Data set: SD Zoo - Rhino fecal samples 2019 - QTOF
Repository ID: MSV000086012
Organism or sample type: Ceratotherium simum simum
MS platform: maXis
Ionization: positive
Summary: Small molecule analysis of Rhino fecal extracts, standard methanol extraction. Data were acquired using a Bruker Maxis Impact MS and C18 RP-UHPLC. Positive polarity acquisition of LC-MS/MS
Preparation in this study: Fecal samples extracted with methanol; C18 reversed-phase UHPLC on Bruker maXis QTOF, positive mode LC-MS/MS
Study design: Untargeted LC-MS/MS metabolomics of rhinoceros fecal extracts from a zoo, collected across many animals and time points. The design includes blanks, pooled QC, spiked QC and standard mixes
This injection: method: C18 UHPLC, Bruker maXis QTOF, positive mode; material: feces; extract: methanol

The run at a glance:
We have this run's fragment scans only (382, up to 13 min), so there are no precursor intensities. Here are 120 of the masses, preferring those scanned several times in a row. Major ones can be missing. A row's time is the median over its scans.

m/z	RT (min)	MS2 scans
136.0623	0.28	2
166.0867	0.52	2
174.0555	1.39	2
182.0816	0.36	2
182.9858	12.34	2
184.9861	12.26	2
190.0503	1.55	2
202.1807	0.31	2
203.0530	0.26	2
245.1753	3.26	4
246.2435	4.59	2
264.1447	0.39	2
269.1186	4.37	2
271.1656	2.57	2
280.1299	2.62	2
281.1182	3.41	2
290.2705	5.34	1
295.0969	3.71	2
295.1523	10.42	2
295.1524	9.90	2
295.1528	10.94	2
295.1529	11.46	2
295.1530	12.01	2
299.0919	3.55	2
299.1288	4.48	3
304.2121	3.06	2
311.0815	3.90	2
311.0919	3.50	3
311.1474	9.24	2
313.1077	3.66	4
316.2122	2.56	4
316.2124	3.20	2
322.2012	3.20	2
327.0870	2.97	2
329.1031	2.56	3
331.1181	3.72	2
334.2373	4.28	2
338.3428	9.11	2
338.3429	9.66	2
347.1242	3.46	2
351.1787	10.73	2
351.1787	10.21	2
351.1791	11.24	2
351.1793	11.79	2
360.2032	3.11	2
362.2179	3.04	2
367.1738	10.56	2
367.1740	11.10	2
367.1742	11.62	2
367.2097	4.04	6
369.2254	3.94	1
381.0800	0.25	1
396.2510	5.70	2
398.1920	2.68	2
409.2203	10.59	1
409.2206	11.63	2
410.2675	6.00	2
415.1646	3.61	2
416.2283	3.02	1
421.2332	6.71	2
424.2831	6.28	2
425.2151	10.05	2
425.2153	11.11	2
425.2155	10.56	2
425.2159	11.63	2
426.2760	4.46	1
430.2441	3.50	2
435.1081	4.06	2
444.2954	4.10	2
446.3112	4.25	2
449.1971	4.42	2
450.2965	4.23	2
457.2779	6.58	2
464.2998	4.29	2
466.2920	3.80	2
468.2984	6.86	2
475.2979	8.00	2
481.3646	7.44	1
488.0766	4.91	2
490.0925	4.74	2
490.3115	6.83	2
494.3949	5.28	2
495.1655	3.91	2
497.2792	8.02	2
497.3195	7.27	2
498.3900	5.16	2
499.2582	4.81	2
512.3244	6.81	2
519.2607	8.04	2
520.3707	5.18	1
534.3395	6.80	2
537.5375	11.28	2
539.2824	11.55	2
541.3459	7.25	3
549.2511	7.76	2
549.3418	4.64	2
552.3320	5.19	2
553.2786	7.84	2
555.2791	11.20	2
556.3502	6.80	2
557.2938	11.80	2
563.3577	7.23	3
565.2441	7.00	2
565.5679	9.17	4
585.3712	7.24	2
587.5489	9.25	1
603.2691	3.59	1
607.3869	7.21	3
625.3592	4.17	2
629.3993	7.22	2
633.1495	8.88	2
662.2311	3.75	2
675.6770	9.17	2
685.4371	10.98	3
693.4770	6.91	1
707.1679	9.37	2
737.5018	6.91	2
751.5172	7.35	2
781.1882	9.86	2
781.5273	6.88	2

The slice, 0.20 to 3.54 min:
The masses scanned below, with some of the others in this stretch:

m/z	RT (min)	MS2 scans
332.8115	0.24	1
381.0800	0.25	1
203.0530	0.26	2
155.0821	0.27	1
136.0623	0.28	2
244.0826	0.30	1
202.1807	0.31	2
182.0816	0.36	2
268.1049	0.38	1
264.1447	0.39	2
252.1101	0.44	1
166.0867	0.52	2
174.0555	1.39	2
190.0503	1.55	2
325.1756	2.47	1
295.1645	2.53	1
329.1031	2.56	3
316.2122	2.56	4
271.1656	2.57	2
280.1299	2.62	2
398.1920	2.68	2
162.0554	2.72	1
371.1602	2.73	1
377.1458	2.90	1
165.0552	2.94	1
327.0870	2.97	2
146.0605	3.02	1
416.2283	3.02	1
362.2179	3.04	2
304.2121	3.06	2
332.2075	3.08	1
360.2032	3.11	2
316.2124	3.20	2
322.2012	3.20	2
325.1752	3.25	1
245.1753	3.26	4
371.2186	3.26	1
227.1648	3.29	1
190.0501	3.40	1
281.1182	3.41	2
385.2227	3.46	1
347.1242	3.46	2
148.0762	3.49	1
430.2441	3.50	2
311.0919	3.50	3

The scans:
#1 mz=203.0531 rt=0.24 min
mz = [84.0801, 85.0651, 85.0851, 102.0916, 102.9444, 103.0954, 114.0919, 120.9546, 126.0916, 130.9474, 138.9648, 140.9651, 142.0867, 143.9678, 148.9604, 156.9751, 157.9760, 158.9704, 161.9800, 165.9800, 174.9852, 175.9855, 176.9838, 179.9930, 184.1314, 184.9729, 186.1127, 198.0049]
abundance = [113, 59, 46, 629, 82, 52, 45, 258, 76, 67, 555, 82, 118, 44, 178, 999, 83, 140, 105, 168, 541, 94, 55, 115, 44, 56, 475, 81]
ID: Likely inorganic or metal-containing ion. This scan alone may not settle the call. Confidence 0.78.

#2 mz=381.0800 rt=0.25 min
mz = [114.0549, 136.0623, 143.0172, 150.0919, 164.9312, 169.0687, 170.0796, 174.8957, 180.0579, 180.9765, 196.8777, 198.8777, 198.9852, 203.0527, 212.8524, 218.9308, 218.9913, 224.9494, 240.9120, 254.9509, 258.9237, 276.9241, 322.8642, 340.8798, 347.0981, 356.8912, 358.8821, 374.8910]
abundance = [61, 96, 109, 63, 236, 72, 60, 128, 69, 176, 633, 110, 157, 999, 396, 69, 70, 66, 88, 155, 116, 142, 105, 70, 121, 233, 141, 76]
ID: Likely inorganic or metal-containing ion. This scan alone may not settle the call. Confidence 0.78.

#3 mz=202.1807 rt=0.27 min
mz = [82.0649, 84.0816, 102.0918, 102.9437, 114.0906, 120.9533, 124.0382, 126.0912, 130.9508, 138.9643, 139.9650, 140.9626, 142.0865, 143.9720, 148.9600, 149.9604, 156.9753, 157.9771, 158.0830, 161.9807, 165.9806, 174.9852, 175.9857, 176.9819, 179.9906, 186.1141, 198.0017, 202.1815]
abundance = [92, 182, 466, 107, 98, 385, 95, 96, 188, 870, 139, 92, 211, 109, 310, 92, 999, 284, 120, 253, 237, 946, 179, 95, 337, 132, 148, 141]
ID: The ion is C11H24NO2+. This scan alone may not settle the call. Much of the strong signal is not assigned to this ion.

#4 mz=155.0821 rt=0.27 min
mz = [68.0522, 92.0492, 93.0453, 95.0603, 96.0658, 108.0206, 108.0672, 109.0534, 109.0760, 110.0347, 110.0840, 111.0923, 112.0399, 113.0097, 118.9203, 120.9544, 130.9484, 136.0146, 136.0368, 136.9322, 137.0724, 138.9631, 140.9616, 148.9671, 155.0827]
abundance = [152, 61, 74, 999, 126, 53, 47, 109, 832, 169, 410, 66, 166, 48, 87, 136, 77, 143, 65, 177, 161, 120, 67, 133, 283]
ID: Ion C7H11N2O2+, likely [M+H]+ of C7H10N2O2; structure open. Confidence 0.84.
Annotated peaks:
  92.0492 = C6H6N+ loss of CH5NO2
  93.0453 = C5H5N2+ loss of C2H6O2
  95.0603 = C5H7N2+ loss of C2H4O2
  109.0534 = C6H7NO+•
  109.0760 = C6H9N2+ loss of CH2O2
  111.0923 = C6H11N2+ loss of CO2
  112.0399 = C5H6NO2+ loss of C2H5N
  137.0724 = C7H9N2O+ loss of H2O
  155.0827 = precursor
Chance of each structure for C7H10N2O2 [M+H]+:
  3-(3-methylimidazol-4-yl)propanoic acid, Cn1cncc1CCC(=O)O: 15%
  none of these: 85%

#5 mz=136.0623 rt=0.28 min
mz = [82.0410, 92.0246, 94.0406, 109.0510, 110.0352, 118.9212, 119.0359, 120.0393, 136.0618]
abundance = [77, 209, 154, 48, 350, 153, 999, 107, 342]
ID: Best ion formula, uncertain: C5H6N5+. This spectrum alone may not be enough to confirm it. Confidence 0.57.
Annotated peaks:
  82.0410 = C3H4N3+ loss of C2H2N2
  92.0246 = C4H2N3+ loss of CH4N2
  94.0406 = C4H4N3+ loss of CH2N2
  109.0510 = C4H5N4+ loss of HCN
  119.0359 = C5H3N4+ loss of NH3
  136.0618 = precursor

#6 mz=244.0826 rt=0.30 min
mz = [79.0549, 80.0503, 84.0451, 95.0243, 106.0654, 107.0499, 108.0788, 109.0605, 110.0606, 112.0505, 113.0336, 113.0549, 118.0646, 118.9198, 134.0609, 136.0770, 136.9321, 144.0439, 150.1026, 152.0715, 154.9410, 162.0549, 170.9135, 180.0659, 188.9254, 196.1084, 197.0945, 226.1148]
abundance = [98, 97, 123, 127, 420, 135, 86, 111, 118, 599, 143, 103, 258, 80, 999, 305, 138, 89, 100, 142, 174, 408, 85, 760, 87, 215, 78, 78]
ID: Best ion formula, uncertain: C10H14NO6+. Confidence 0.80.
Annotated peaks:
  79.0549 = C6H7+
  80.0503 = C5H6N+
  84.0451 = C4H6NO+
  106.0654 = C7H8N+
  107.0499 = C7H7O+
  110.0606 = C6H8NO+
  118.0646 = C8H8N+
  134.0609 = C8H8NO+
  136.0770 = C8H10NO+
  144.0439 = C9H6NO+
  152.0715 = C8H10NO2+ loss of C2H4O4
  162.0549 = C9H8NO2+
  180.0659 = C9H10NO3+ loss of CH2O2 + H2O
Chance of each structure for C10H13NO6 [M+H]+:
  Cc1ncc(COC(O)C(=O)O)c(CO)c1O: 39%
  none of these: 61%

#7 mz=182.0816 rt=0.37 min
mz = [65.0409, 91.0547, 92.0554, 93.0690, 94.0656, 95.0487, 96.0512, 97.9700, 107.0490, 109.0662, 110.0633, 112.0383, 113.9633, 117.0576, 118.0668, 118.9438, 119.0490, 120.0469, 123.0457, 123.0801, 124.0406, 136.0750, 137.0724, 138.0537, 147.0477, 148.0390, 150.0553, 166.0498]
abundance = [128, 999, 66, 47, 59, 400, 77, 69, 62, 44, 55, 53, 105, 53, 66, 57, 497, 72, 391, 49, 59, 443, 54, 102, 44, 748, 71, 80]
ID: [M+H]+ of C9H11NO3, probably Tyrosine, NC(Cc1ccc(O)cc1)C(=O)O. Confidence 0.71.
Annotated peaks:
  91.0547 = C7H7+ benzyl/tropylium
  94.0656 = C6H8N+ loss of C3H4O3
  95.0487 = C6H7O+ loss of C3H5NO2
  107.0490 = C7H7O+ hydroxybenzyl
  109.0662 = C7H9O+ loss of C2H3NO2
  119.0490 = C8H7O+ loss of CH5NO2
  123.0801 = C8H11O+ loss of CHNO2
  124.0406 = C6H6NO2+ loss of C3H6O
  148.0390 = C8H6NO2+
  150.0553 = C8H8NO2+ loss of CH4O
  166.0498 = C8H8NO3+ loss of CH4
Chance of each structure for C9H11NO3 [M+H]+:
  Tyrosine, NC(Cc1ccc(O)cc1)C(=O)O: 71%
  none of these: 29%

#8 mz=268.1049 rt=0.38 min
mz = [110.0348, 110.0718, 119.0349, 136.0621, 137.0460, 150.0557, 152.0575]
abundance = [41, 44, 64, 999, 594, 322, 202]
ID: [M+H]+ of C10H13N5O4; best candidate, uncertain: Adenosine, Nc1ncnc2c1ncn2C1OC(CO)C(O)C1O. Confidence 0.65.
Annotated peaks:
  110.0348 = C4H4N3O+
  110.0718 = C5H8N3+
  136.0621 = C5H6N5+
  137.0460 = C5H5N4O+
  150.0557 = C8H8NO2+
  152.0575 = C5H6N5O+
Chance of each structure for C10H13N5O4 [M+H]+:
  Adenosine, Nc1ncnc2c1ncn2C1OC(CO)C(O)C1O: 65%
  2'-Deoxyguanosine, N=c1nc(O)c2ncn(C3CC(O)C(CO)O3)c2[nH]1: 3%
  none of these: 32%

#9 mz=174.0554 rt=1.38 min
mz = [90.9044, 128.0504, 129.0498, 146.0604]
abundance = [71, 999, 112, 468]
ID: [M+H]+ of C10H7NO2; best candidate, uncertain: 2-quinolinecarboxylic acid, O=C(O)c1ccc2ccccc2n1. Confidence 0.64.
Annotated peaks:
  128.0504 = C9H6N+ loss of CH2O2
  146.0604 = C9H8NO+ loss of CO
Chance of each structure for C10H7NO2 [M+H]+:
  2-quinolinecarboxylic acid, O=C(O)c1ccc2ccccc2n1: 64%
  none of these: 36%

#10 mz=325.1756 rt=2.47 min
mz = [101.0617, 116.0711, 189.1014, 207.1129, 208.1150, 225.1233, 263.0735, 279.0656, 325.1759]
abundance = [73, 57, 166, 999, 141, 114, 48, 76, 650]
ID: Small ions: 116.0711 C5H10NO2+. Tentative formulas, best first: C16H25N2O5+, score 0.32.

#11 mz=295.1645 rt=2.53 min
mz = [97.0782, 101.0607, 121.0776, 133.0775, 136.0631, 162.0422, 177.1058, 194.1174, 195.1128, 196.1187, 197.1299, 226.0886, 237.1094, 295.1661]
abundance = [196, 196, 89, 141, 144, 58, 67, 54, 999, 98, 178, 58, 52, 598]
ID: Best ion formula, uncertain: C15H23N2O4+. This scan alone may not settle the call. Confidence 0.78.
Annotated peaks:
  101.0607 = C5H9O2+
  133.0775 = C8H9N2+
  136.0631 = C7H8N2O+•
  194.1174 = C11H16NO2+
  195.1128 = C10H15N2O2+
  197.1299 = C10H17N2O2+ loss of C5H6O2
  295.1661 = precursor

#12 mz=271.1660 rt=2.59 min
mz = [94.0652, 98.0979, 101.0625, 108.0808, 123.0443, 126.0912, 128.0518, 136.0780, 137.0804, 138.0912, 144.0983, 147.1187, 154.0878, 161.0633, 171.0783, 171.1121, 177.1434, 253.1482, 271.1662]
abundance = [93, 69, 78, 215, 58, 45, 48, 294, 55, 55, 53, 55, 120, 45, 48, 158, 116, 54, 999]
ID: Best ion formula, uncertain: C13H23N2O4+. This scan alone may not settle the call.

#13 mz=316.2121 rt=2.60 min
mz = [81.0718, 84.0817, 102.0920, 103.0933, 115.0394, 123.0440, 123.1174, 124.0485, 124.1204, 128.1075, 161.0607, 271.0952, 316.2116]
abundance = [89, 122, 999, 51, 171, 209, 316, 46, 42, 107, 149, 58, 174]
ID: Ion C16H30NO5+, likely [M+H]+ of C16H29NO5; structure open. Confidence 0.87.
Annotated peaks:
  84.0817 = C5H10N+
  102.0920 = C5H12NO+
  115.0394 = C5H7O3+
  123.0440 = C7H7O2+
  123.1174 = C9H15+
  128.1075 = C7H14NO+
  161.0607 = C10H9O2+
  316.2116 = precursor
Chance of each structure for C16H29NO5 [M+H]+:
  COC(=O)CCC(=O)OCCN1C(C)(C)CC(O)CC1(C)C: 11%
  CC1(C)CC(OC(=O)CCCC(=O)O)CC(C)(C)N1CCO (in silico): 3%
  COC(=O)CCC(=O)OC1CC(C)(C)N(CCO)C(C)(C)C1 (in silico): 3%
  none of these: 83%

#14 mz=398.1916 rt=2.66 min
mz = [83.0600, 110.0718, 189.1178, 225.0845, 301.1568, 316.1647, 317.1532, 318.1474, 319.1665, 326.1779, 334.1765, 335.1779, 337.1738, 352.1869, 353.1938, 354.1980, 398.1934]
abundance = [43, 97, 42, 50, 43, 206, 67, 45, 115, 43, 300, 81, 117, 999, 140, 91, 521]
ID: Best ion formula, uncertain: C18H28N3O7+. Confidence 0.64.
Annotated peaks:
  83.0600 = C4H7N2+
  110.0718 = C5H8N3+
  301.1568 = C17H21N2O3+
  319.1665 = C17H23N2O4+ loss of CH5NO3
  334.1765 = C17H24N3O4+ loss of CH2O2 + H2O
  352.1869 = C17H26N3O5+ loss of CH2O2
  353.1938 = C17H27N3O5+•
  398.1934 = precursor

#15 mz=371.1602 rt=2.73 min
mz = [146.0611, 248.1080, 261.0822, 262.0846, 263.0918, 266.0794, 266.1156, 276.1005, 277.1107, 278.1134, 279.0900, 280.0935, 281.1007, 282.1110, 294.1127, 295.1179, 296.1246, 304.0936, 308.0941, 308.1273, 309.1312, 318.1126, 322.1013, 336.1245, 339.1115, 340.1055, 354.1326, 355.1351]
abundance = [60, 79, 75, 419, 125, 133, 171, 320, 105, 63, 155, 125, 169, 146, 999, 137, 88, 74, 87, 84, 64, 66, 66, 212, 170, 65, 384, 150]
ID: Best ion formula, uncertain: C20H23N2O5+. Confidence 0.80.
Annotated peaks:
  146.0611 = C9H8NO+
  248.1080 = C17H14NO+
  262.0846 = C14H14O5+•
  263.0918 = C14H15O5+
  266.1156 = C14H18O5+•
  276.1005 = C15H16O5+•
  277.1107 = C18H15NO2+•
  279.0900 = C17H13NO3+•
  294.1127 = C18H16NO3+ loss of C2H7NO2
  308.0941 = C18H14NO4+
  308.1273 = C19H18NO3+ loss of CH5NO2
  318.1126 = C20H16NO3+ loss of 2 H2O + NH3
  336.1245 = C20H18NO4+ loss of H2O + NH3
  339.1115 = C19H17NO5+•
  354.1326 = C20H20NO5+ loss of NH3

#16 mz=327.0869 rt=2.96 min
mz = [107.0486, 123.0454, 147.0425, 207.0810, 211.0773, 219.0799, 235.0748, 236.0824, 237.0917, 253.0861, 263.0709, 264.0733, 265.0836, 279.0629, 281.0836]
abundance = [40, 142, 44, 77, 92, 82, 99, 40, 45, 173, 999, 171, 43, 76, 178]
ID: Ion C18H15O6+, likely [M+H]+ of C18H14O6; structure open. Confidence 0.84.
Annotated peaks:
  107.0486 = C7H7O+
  123.0454 = C7H7O2+
  207.0810 = C15H11O+
  211.0773 = C14H11O2+
  219.0799 = C16H11O+
  235.0748 = C16H11O2+ loss of C2H4O4
  237.0917 = C16H13O2+ loss of C2H2O4
  253.0861 = C16H13O3+ loss of C2H2O3
  263.0709 = C17H11O3+ loss of CH2O2 + H2O
  281.0836 = C17H13O4+ loss of CH2O2

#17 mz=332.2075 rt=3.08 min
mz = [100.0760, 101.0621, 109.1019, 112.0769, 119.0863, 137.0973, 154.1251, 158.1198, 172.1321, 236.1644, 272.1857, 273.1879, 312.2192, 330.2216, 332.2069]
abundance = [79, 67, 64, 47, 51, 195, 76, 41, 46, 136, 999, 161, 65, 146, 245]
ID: Ion C16H30NO6+, likely [M+H]+ of C16H29NO6; structure open. Confidence 0.75.
Annotated peaks:
  100.0760 = C5H10NO+
  109.1019 = C8H13+
  112.0769 = C6H10NO+
  119.0863 = C9H11+
  137.0973 = C9H13O+
  236.1644 = C14H22NO2+
  272.1857 = C14H26NO4+ loss of C2H4O2
  332.2069 = precursor

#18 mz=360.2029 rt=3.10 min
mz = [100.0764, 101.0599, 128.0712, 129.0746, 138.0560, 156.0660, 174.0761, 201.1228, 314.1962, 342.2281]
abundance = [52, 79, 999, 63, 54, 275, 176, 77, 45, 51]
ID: Ion C17H30NO7+, likely [M+H]+ of C17H29NO7; structure open. Confidence 0.88. Class: Carboxylic acids and derivatives.
Annotated peaks:
  100.0764 = C5H10NO+
  101.0599 = C5H9O2+
  128.0712 = C6H10NO2+
  138.0560 = C7H8NO2+
  156.0660 = C7H10NO3+
  174.0761 = C7H12NO4+
  314.1962 = C16H28NO5+ loss of CH2O2

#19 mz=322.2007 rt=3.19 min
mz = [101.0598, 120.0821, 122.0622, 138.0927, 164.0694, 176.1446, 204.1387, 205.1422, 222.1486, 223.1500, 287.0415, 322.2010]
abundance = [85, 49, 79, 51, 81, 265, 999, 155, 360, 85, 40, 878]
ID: Best ion formula, uncertain: C18H28NO4+. Confidence 0.66.
Annotated peaks:
  101.0598 = C5H9O2+
  120.0821 = C8H10N+
  138.0927 = C8H12NO+
  176.1446 = C12H18N+
  204.1387 = C13H18NO+
  222.1486 = C13H20NO2+
  322.2010 = precursor
Chance of each structure for C18H27NO4 [M+H]+:
  CCCCCCC1=CC(=NOC(=O)CCCOC)C(C)=CC1=O: 12%
  none of these: 88%

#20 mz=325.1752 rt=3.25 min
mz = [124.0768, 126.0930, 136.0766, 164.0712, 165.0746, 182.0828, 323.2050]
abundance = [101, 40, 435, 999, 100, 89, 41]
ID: Best ion formula, uncertain: C16H25N2O5+. This scan alone may not settle the call. Confidence 0.67.
Annotated peaks:
  124.0768 = C7H10NO+
  136.0766 = C8H10NO+
  164.0712 = C9H10NO2+
  182.0828 = C9H12NO3+

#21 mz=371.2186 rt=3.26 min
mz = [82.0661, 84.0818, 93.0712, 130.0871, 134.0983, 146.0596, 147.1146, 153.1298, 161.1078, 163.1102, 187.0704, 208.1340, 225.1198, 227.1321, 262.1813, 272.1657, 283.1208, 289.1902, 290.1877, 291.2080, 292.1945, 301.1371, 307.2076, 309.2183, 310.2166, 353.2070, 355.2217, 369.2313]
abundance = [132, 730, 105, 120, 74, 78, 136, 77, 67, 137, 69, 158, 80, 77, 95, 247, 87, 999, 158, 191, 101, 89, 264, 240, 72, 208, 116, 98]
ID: Best ion formula, uncertain: C18H31N2O6+. Confidence 0.55.
Annotated peaks:
  82.0661 = C5H8N+
  84.0818 = C5H10N+
  93.0712 = C7H9+
  130.0871 = C6H12NO2+
  146.0596 = C9H8NO+
  161.1078 = C10H13N2+
  208.1340 = C12H18NO2+
  262.1813 = C16H24NO2+
  272.1657 = C17H22NO2+
  291.2080 = C17H27N2O2+ loss of CH4O4
  309.2183 = C17H29N2O3+ loss of CH2O3
  353.2070 = C18H29N2O5+ loss of H2O

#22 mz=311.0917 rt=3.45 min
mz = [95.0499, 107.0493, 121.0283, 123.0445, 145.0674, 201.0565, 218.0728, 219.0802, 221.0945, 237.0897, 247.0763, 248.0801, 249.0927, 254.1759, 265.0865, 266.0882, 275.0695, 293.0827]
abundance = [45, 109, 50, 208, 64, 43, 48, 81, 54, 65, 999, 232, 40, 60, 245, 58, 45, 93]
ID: Ion C18H15O5+, likely [M+H]+ of C18H14O5; structure open. Confidence 0.71.
Annotated peaks:
  95.0499 = C6H7O+
  107.0493 = C7H7O+
  121.0283 = C7H5O2+
  123.0445 = C7H7O2+
  201.0565 = C12H9O3+
  219.0802 = C16H11O+ loss of C2H4O4
  247.0763 = C17H11O2+ loss of CH2O2 + H2O
  249.0927 = C17H13O2+ loss of CH2O3
  265.0865 = C17H13O3+ loss of CH2O2
  275.0695 = C18H11O3+ loss of 2 H2O
  293.0827 = C18H13O4+ loss of H2O

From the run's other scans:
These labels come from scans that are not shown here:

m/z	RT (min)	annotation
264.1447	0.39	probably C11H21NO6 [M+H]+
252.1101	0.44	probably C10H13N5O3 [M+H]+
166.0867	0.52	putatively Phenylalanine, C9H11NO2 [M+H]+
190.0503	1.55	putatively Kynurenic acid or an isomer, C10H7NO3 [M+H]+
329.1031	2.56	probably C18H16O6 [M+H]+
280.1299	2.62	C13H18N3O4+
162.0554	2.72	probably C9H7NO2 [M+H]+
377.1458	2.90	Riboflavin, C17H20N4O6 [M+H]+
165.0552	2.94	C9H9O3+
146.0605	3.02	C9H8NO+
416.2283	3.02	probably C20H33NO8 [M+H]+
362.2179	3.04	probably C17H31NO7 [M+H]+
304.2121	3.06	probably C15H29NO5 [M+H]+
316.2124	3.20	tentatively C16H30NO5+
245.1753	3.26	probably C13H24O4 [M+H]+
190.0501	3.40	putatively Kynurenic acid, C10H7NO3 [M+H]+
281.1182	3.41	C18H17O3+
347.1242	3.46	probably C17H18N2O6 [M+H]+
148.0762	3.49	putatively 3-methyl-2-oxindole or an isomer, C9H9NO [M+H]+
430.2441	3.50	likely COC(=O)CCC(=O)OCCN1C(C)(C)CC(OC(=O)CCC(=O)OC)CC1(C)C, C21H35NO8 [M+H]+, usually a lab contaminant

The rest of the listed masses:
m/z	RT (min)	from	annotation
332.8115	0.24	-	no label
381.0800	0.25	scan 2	probably an inorganic or metal-containing ion
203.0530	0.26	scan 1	probably an inorganic or metal-containing ion
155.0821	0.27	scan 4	probably C7H10N2O2 [M+H]+
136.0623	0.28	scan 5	tentatively C5H6N5+
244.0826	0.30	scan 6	tentatively C10H14NO6+
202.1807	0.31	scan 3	probably C11H24NO2+ (the spectrum may be mixed)
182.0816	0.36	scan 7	likely Tyrosine, C9H11NO3 [M+H]+
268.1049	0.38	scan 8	tentatively Adenosine, C10H13N5O4 [M+H]+
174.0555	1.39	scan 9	tentatively 2-quinolinecarboxylic acid, C10H7NO2 [M+H]+
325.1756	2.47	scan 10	no label
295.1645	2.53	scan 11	tentatively C15H23N2O4+
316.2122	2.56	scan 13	probably C16H29NO5 [M+H]+
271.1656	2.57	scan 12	tentatively C13H23N2O4+
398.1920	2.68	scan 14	tentatively C18H28N3O7+
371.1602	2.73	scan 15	tentatively C20H23N2O5+
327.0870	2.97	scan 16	probably C18H14O6 [M+H]+
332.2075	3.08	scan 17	probably C16H29NO6 [M+H]+
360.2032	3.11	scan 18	probably C17H29NO7 [M+H]+
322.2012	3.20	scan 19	tentatively C18H28NO4+
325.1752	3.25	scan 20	tentatively C16H25N2O5+
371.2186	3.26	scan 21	tentatively C18H31N2O6+
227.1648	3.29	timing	probably [M+H-H2O]+ of the molecule that gives 245.1753 (C13H24O4)
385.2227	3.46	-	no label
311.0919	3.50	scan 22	probably C18H14O5 [M+H]+

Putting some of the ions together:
- At 3.26 min, 2 masses probably come from one molecule, C13H24O4: 245.1753 [M+H]+ and 227.1648 [M+H-H2O]+.